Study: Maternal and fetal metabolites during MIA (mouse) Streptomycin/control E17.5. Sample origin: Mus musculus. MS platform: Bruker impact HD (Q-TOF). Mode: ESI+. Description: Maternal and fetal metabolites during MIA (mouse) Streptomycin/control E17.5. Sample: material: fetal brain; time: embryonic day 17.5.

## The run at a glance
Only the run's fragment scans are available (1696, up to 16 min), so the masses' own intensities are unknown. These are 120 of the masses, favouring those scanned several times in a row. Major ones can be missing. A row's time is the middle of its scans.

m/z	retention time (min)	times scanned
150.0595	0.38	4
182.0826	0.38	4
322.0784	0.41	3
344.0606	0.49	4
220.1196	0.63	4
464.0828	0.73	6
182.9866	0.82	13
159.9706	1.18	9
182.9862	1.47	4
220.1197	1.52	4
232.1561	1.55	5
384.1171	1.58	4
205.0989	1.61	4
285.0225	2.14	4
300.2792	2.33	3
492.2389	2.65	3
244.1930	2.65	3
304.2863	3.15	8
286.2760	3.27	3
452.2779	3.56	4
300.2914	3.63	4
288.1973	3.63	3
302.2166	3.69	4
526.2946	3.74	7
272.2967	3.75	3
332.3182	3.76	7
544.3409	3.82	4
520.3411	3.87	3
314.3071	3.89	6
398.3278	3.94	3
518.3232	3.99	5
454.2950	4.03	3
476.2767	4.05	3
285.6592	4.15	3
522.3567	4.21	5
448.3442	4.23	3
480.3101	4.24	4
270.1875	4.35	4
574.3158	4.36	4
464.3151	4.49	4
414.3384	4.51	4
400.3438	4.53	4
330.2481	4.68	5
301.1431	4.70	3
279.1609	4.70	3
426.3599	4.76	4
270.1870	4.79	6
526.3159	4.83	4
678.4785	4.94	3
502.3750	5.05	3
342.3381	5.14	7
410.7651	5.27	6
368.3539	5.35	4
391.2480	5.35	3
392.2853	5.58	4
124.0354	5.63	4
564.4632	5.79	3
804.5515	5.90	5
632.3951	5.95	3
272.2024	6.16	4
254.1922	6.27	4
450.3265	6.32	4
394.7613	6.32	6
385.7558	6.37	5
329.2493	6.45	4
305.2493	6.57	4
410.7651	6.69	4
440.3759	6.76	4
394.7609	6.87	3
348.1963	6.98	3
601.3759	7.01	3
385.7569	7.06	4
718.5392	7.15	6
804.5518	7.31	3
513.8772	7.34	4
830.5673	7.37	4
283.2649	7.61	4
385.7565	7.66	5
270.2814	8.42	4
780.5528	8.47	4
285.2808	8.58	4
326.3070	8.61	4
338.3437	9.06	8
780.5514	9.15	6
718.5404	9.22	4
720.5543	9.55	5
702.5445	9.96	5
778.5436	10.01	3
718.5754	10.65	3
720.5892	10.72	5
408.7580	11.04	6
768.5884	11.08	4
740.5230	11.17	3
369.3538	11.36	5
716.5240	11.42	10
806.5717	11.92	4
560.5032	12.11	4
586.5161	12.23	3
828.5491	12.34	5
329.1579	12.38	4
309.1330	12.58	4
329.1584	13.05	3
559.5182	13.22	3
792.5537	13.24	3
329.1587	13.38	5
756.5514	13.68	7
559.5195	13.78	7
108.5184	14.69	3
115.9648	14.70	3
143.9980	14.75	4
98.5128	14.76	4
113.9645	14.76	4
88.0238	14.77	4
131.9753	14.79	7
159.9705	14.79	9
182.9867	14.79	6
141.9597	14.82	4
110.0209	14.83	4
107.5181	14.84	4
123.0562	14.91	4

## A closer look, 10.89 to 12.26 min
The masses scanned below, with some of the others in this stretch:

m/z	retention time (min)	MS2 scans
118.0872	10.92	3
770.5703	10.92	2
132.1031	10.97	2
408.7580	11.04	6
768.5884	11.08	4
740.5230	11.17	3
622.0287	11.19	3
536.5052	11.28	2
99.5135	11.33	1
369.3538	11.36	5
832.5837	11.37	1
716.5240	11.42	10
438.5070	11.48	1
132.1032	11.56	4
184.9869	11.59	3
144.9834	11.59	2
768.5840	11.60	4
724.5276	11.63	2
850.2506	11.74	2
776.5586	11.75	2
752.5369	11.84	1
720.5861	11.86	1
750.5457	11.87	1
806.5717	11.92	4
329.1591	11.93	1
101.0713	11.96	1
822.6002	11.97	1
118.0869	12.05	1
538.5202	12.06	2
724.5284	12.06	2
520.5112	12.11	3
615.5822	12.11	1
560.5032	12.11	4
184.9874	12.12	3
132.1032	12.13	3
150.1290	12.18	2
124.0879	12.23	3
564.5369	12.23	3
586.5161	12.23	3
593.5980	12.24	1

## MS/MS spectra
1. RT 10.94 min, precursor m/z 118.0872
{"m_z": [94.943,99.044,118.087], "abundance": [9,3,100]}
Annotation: Best ion formula, uncertain: C5H12NO2+. This scan alone may not settle the call.

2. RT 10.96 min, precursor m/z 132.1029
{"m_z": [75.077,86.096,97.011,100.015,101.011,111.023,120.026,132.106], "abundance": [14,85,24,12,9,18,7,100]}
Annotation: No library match. Formula candidates: C6H14NO2+ 0.20. Small ions: 86.096 C5H12N+.

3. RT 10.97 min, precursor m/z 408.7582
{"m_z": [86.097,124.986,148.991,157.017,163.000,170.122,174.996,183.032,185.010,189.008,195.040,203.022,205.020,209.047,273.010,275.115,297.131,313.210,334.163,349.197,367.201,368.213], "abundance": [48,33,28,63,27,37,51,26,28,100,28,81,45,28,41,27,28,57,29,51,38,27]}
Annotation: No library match. No confident formula. Small ions: 86.097 C5H12N+.

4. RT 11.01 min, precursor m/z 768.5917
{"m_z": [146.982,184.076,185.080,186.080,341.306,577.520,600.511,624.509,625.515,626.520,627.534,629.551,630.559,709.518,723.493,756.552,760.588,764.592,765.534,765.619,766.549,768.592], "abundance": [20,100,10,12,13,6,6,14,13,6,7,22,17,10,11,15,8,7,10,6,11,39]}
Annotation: C44H83NO7P+; most likely C44H82NO7P as [M+H]+. No structure assigned. Class: Glycerophospholipids.
Annotated peaks:
  341.306: C21H41O3+
  600.511: C35H71NO4P+
  630.559: C37H77NO4P+
  709.518: C41H74O7P+
  768.592: precursor

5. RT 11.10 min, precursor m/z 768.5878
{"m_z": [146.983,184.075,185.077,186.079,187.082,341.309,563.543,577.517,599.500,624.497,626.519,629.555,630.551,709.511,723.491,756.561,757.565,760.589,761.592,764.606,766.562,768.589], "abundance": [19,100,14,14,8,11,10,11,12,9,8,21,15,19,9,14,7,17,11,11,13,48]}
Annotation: C44H83NO7P+; most likely C44H82NO7P as [M+H]+. No structure assigned. Class: Glycerophospholipids.
Annotated peaks:
  341.309: C21H41O3+
  563.543: C37H71O3+
  624.497: C33H71NO7P+
  626.519: C33H73NO7P+
  629.555: C41H73O4+
  630.551: C40H72NO4+
  768.589: precursor

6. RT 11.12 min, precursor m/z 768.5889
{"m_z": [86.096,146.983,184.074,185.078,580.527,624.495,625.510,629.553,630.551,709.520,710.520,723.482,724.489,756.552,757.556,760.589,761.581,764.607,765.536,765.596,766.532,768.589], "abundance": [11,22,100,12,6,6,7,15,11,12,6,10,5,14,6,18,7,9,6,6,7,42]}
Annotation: C44H83NO7P+; most likely C44H82NO7P as [M+H]+. No structure assigned. Class: Glycerophospholipids.
Annotated peaks:
  86.096: C5H12N+
  184.074: C5H15NO4P+
  624.495: C33H71NO7P+
  630.551: C40H72NO4+
  709.520: C41H74O7P+
  710.520: C40H73NO7P+
  768.589: precursor

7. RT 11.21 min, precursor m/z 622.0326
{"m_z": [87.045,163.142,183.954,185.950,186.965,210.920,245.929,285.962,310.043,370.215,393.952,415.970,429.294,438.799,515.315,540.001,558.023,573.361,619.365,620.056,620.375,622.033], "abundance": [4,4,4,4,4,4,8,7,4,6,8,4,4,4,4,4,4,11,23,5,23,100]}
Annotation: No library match. No confident formula. Neutral losses: CH2O2 + H2O to 558.023. Small ions: 87.045 C4H7O2+.

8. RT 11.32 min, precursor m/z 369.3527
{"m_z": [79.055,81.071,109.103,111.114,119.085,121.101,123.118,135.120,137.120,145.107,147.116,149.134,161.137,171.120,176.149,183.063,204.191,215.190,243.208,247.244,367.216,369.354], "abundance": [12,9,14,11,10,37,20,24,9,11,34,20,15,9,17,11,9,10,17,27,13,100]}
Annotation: Best ion formula, uncertain: C27H45+. Class: Steroids and steroid derivatives.
Candidates, with the chance of each:
  Cholesterol, CC(C)CCCC(C)C1CCC2C3CC=C4CC(O)CCC4(C)C3CCC12C as [M+H-H2O]+: 7%
  9,10-seco-5,7,10(19)-cholestatriene, C=C1CCCCC1=CC=C1CCCC2(C)C1CCC2C(C)CCCC(C)C as [M+H]+: 7%
  CC(C)CCCC(C)C1C(O)CC2C3CC=C4CCCCC4(C)C3CCC21C as [M+H-H2O]+: 3%
  other: 83%
Annotated peaks:
  79.055: C6H7+
  81.071: C6H9+
  109.103: C8H13+
  119.085: C9H11+
  121.101: C9H13+
  123.118: C9H15+
  147.116: C11H15+
  149.134: C11H17+
  171.120: C13H15+
  247.244: C18H31+
  369.354: precursor

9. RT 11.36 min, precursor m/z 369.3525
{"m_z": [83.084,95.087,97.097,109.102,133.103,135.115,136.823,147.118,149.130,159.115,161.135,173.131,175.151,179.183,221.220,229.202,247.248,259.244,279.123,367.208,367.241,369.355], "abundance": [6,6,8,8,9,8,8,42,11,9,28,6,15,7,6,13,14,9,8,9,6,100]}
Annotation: The ion is C27H45+.

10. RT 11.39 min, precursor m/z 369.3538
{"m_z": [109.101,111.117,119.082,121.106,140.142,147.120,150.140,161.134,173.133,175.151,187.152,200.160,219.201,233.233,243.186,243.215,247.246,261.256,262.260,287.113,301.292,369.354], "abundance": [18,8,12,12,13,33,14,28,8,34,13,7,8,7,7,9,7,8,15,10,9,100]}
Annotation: The ion is C27H45+. This scan alone may not settle the call.
Candidates, with the chance of each:
  Cholesterol, CC(C)CCCC(C)C1CCC2C3CC=C4CC(O)CCC4(C)C3CCC12C as [M+H-H2O]+: 6%
  CC(C)=CCCC(C)C1CCC2C3CC=C4CCCCC4(C)C3CCC12C as [M+H]+: 5%
  C=C(CCCC(C)C)C1CCC2C3CC=C4CCCCC4(C)C3CCC12C as [M+H]+: 3%
  other: 86%
Annotated peaks:
  109.101: C8H13+
  111.117: C8H15+
  161.134: C12H17+
  173.133: C13H17+
  175.151: C13H19+
  243.215: C18H27+
  247.246: C18H31+
  301.292: C22H37+
  369.354: precursor

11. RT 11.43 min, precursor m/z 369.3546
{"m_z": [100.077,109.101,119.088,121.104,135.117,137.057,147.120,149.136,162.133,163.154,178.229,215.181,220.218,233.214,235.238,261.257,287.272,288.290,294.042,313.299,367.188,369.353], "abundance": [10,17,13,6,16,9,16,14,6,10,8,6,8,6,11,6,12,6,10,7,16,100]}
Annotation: The ion is C27H45+. This scan alone may not settle the call.

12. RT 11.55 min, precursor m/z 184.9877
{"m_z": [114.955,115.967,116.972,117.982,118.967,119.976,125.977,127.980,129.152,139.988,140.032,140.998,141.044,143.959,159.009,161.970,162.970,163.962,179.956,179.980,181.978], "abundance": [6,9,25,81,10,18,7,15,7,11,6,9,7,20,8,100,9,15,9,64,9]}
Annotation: Reads as inorganic or metal-containing ion.

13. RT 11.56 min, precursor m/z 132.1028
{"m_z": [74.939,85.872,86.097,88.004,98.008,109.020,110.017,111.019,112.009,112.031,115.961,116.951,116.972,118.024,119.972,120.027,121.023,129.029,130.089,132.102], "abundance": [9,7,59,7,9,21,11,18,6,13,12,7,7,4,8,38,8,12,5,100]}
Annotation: C6H14NO2+; most likely C6H13NO2 as [M+H]+. No structure assigned.

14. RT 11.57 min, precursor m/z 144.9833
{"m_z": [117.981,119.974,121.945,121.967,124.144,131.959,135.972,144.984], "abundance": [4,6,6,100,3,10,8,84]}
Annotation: Best ion formula, uncertain: C2H7ClO3P+. This scan alone may not settle the call. Some main peaks are unassigned, so the spectrum may be mixed.

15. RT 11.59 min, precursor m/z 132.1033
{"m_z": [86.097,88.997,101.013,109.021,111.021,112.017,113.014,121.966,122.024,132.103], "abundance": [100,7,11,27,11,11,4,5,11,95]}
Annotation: [M+H]+ of C6H13NO2; a weak lead is Leucine, CC(C)CC(N)C(=O)O or something close to it. Class: Carboxylic acids and derivatives. This scan alone may not settle the call.
Annotated peaks:
  86.097: C5H12N+
  132.103: precursor

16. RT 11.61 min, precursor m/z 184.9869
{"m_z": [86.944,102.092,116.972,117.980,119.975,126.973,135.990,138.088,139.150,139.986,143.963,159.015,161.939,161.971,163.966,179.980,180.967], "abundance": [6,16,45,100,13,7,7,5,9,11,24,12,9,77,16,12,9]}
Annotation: Reads as inorganic or metal-containing ion.

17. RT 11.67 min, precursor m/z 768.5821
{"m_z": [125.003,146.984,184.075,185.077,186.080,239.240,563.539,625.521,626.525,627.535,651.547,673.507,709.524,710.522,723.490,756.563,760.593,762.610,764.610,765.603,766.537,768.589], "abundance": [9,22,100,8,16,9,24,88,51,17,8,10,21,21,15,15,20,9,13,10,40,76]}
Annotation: Tentatively the lipid PC O-36:4 (C44H82NO7P, [M+H]+). This scan alone may not settle the call.
Annotated peaks:
  146.984: C4H4O4P+
  184.075: C5H15NO4P+
  239.240: C16H31O+
  709.524: C41H74O7P+
  710.522: C40H73NO7P+
  768.589: precursor

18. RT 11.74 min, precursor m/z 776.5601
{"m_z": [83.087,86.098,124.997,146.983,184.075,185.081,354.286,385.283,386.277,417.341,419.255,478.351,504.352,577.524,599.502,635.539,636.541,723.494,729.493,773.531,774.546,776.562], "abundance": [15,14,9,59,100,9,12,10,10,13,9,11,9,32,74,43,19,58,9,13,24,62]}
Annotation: Best ion formula, uncertain: C45H79NO7P+.
Annotated peaks:
  83.087: C6H11+
  86.098: C5H12N+
  354.286: C24H36NO+
  417.341: C27H45O3+
  504.352: C26H51NO6P+
  577.524: C37H69O4+
  776.562: precursor

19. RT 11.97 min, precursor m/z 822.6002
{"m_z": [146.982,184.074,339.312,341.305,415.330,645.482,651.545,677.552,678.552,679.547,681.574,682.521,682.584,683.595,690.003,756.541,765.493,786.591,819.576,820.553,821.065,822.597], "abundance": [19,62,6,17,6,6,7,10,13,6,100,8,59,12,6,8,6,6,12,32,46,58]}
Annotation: Best ion formula, uncertain: C47H85NO8P+.

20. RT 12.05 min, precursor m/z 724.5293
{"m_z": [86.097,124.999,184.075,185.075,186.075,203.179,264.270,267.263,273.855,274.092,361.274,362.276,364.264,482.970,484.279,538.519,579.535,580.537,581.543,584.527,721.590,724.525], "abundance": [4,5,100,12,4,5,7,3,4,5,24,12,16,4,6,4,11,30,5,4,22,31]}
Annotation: Best ion formula, uncertain: C41H75NO7P+. Class: Glycerophospholipids.
Annotated peaks:
  184.075: C5H15NO4P+
  203.179: C15H23+
  264.270: C18H34N+
  361.274: C23H37O3+
  580.537: C36H70NO4+
  724.525: precursor

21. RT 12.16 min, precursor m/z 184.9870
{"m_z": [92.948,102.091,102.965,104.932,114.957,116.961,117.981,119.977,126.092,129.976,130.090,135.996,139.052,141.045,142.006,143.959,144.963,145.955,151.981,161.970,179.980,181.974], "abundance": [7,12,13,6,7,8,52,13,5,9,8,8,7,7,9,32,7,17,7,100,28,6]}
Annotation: Reads as inorganic or metal-containing ion.

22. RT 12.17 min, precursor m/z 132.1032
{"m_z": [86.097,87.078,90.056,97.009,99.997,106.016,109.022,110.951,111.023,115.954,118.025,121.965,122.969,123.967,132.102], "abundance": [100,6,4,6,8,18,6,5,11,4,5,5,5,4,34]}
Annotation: [M+H]+ of C6H13NO2; a weak lead is Leucine, CC(C)CC(N)C(=O)O or something close to it. Class: Carboxylic acids and derivatives. This scan alone may not settle the call.
Annotated peaks:
  86.097: C5H12N+
  132.102: precursor

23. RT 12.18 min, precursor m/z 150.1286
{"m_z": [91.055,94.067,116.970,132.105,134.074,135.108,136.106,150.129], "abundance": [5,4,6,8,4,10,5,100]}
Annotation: Best ion formula, uncertain: C10H16N+.

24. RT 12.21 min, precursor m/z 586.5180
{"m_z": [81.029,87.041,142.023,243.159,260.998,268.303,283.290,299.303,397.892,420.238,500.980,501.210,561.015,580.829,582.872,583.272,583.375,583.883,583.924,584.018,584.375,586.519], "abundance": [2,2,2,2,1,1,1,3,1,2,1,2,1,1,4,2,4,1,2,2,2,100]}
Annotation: The ion is C36H69NNaO3+. This ion alone may not settle the call.

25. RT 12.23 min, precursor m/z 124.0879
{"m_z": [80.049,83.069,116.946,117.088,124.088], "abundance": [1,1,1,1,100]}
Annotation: The ion is C6H10N3+. This scan alone may not settle the call.

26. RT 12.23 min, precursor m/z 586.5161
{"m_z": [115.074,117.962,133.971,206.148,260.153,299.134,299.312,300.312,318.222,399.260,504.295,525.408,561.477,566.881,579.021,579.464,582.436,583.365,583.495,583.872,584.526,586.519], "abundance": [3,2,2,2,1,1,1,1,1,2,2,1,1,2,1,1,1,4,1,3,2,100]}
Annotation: The ion is C36H69NNaO3+. This ion alone may not settle the call.

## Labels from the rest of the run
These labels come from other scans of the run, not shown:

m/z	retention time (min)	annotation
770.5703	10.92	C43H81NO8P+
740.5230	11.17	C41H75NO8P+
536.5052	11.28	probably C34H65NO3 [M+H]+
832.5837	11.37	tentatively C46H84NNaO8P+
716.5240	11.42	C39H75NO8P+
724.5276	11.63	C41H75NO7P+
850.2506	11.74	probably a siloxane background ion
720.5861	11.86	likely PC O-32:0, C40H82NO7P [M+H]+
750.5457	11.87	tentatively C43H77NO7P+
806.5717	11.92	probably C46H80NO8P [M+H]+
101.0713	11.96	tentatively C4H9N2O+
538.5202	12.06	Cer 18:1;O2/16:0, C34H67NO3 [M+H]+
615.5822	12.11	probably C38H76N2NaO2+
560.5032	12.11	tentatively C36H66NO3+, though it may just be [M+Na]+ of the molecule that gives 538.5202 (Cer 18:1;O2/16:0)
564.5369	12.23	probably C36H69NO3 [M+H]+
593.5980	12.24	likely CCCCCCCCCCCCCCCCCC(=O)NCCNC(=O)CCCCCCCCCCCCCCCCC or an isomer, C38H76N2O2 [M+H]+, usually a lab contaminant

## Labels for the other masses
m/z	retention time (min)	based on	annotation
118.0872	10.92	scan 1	tentatively C5H12NO2+
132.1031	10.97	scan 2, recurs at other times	not assigned (perhaps background, or a peak's tail)
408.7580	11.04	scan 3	not assigned
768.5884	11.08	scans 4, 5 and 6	probably C44H82NO7P [M+H]+
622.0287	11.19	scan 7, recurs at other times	not assigned (perhaps background, or a peak's tail)
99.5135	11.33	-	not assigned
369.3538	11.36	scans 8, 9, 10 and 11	tentatively C27H45+
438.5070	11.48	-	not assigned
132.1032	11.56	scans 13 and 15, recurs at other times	tentatively Leucine or an isomer, C6H13NO2 [M+H]+ (perhaps background, or a peak's tail)
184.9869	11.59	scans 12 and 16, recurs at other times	probably an inorganic or metal-containing ion (perhaps background, or a peak's tail)
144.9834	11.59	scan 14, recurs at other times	tentatively C2H7ClO3P+ (the spectrum may be mixed) (perhaps background, or a peak's tail)
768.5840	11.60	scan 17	tentatively PC O-36:4, C44H82NO7P [M+H]+
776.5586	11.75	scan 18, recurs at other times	tentatively C45H79NO7P+ (perhaps background, or a peak's tail)
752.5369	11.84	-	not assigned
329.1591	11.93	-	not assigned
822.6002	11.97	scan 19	tentatively C47H85NO8P+
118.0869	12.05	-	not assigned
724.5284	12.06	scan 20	tentatively C41H75NO7P+
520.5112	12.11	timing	probably [M+H-H2O]+ of the molecule that gives 538.5202 (Cer 18:1;O2/16:0)
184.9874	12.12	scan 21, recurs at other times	probably an inorganic or metal-containing ion (perhaps background, or a peak's tail)
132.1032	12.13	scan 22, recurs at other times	tentatively Leucine or an isomer, C6H13NO2 [M+H]+ (perhaps background, or a peak's tail)
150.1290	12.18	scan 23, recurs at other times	tentatively C10H16N+ (perhaps background, or a peak's tail)
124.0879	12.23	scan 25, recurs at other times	probably C6H10N3+ (perhaps background, or a peak's tail)
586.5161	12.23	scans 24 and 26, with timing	probably [M+Na]+ of the molecule that gives 564.5369 (C36H69NO3)

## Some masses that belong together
- At 12.06 min, 2 masses probably come from one molecule, Cer 18:1;O2/16:0 (C34H67NO3): 538.5202 [M+H]+ and 520.5112 [M+H-H2O]+.
- At 12.23 min, 2 masses probably come from one molecule, C36H69NO3: 564.5369 [M+H]+ and 586.5161 [M+Na]+.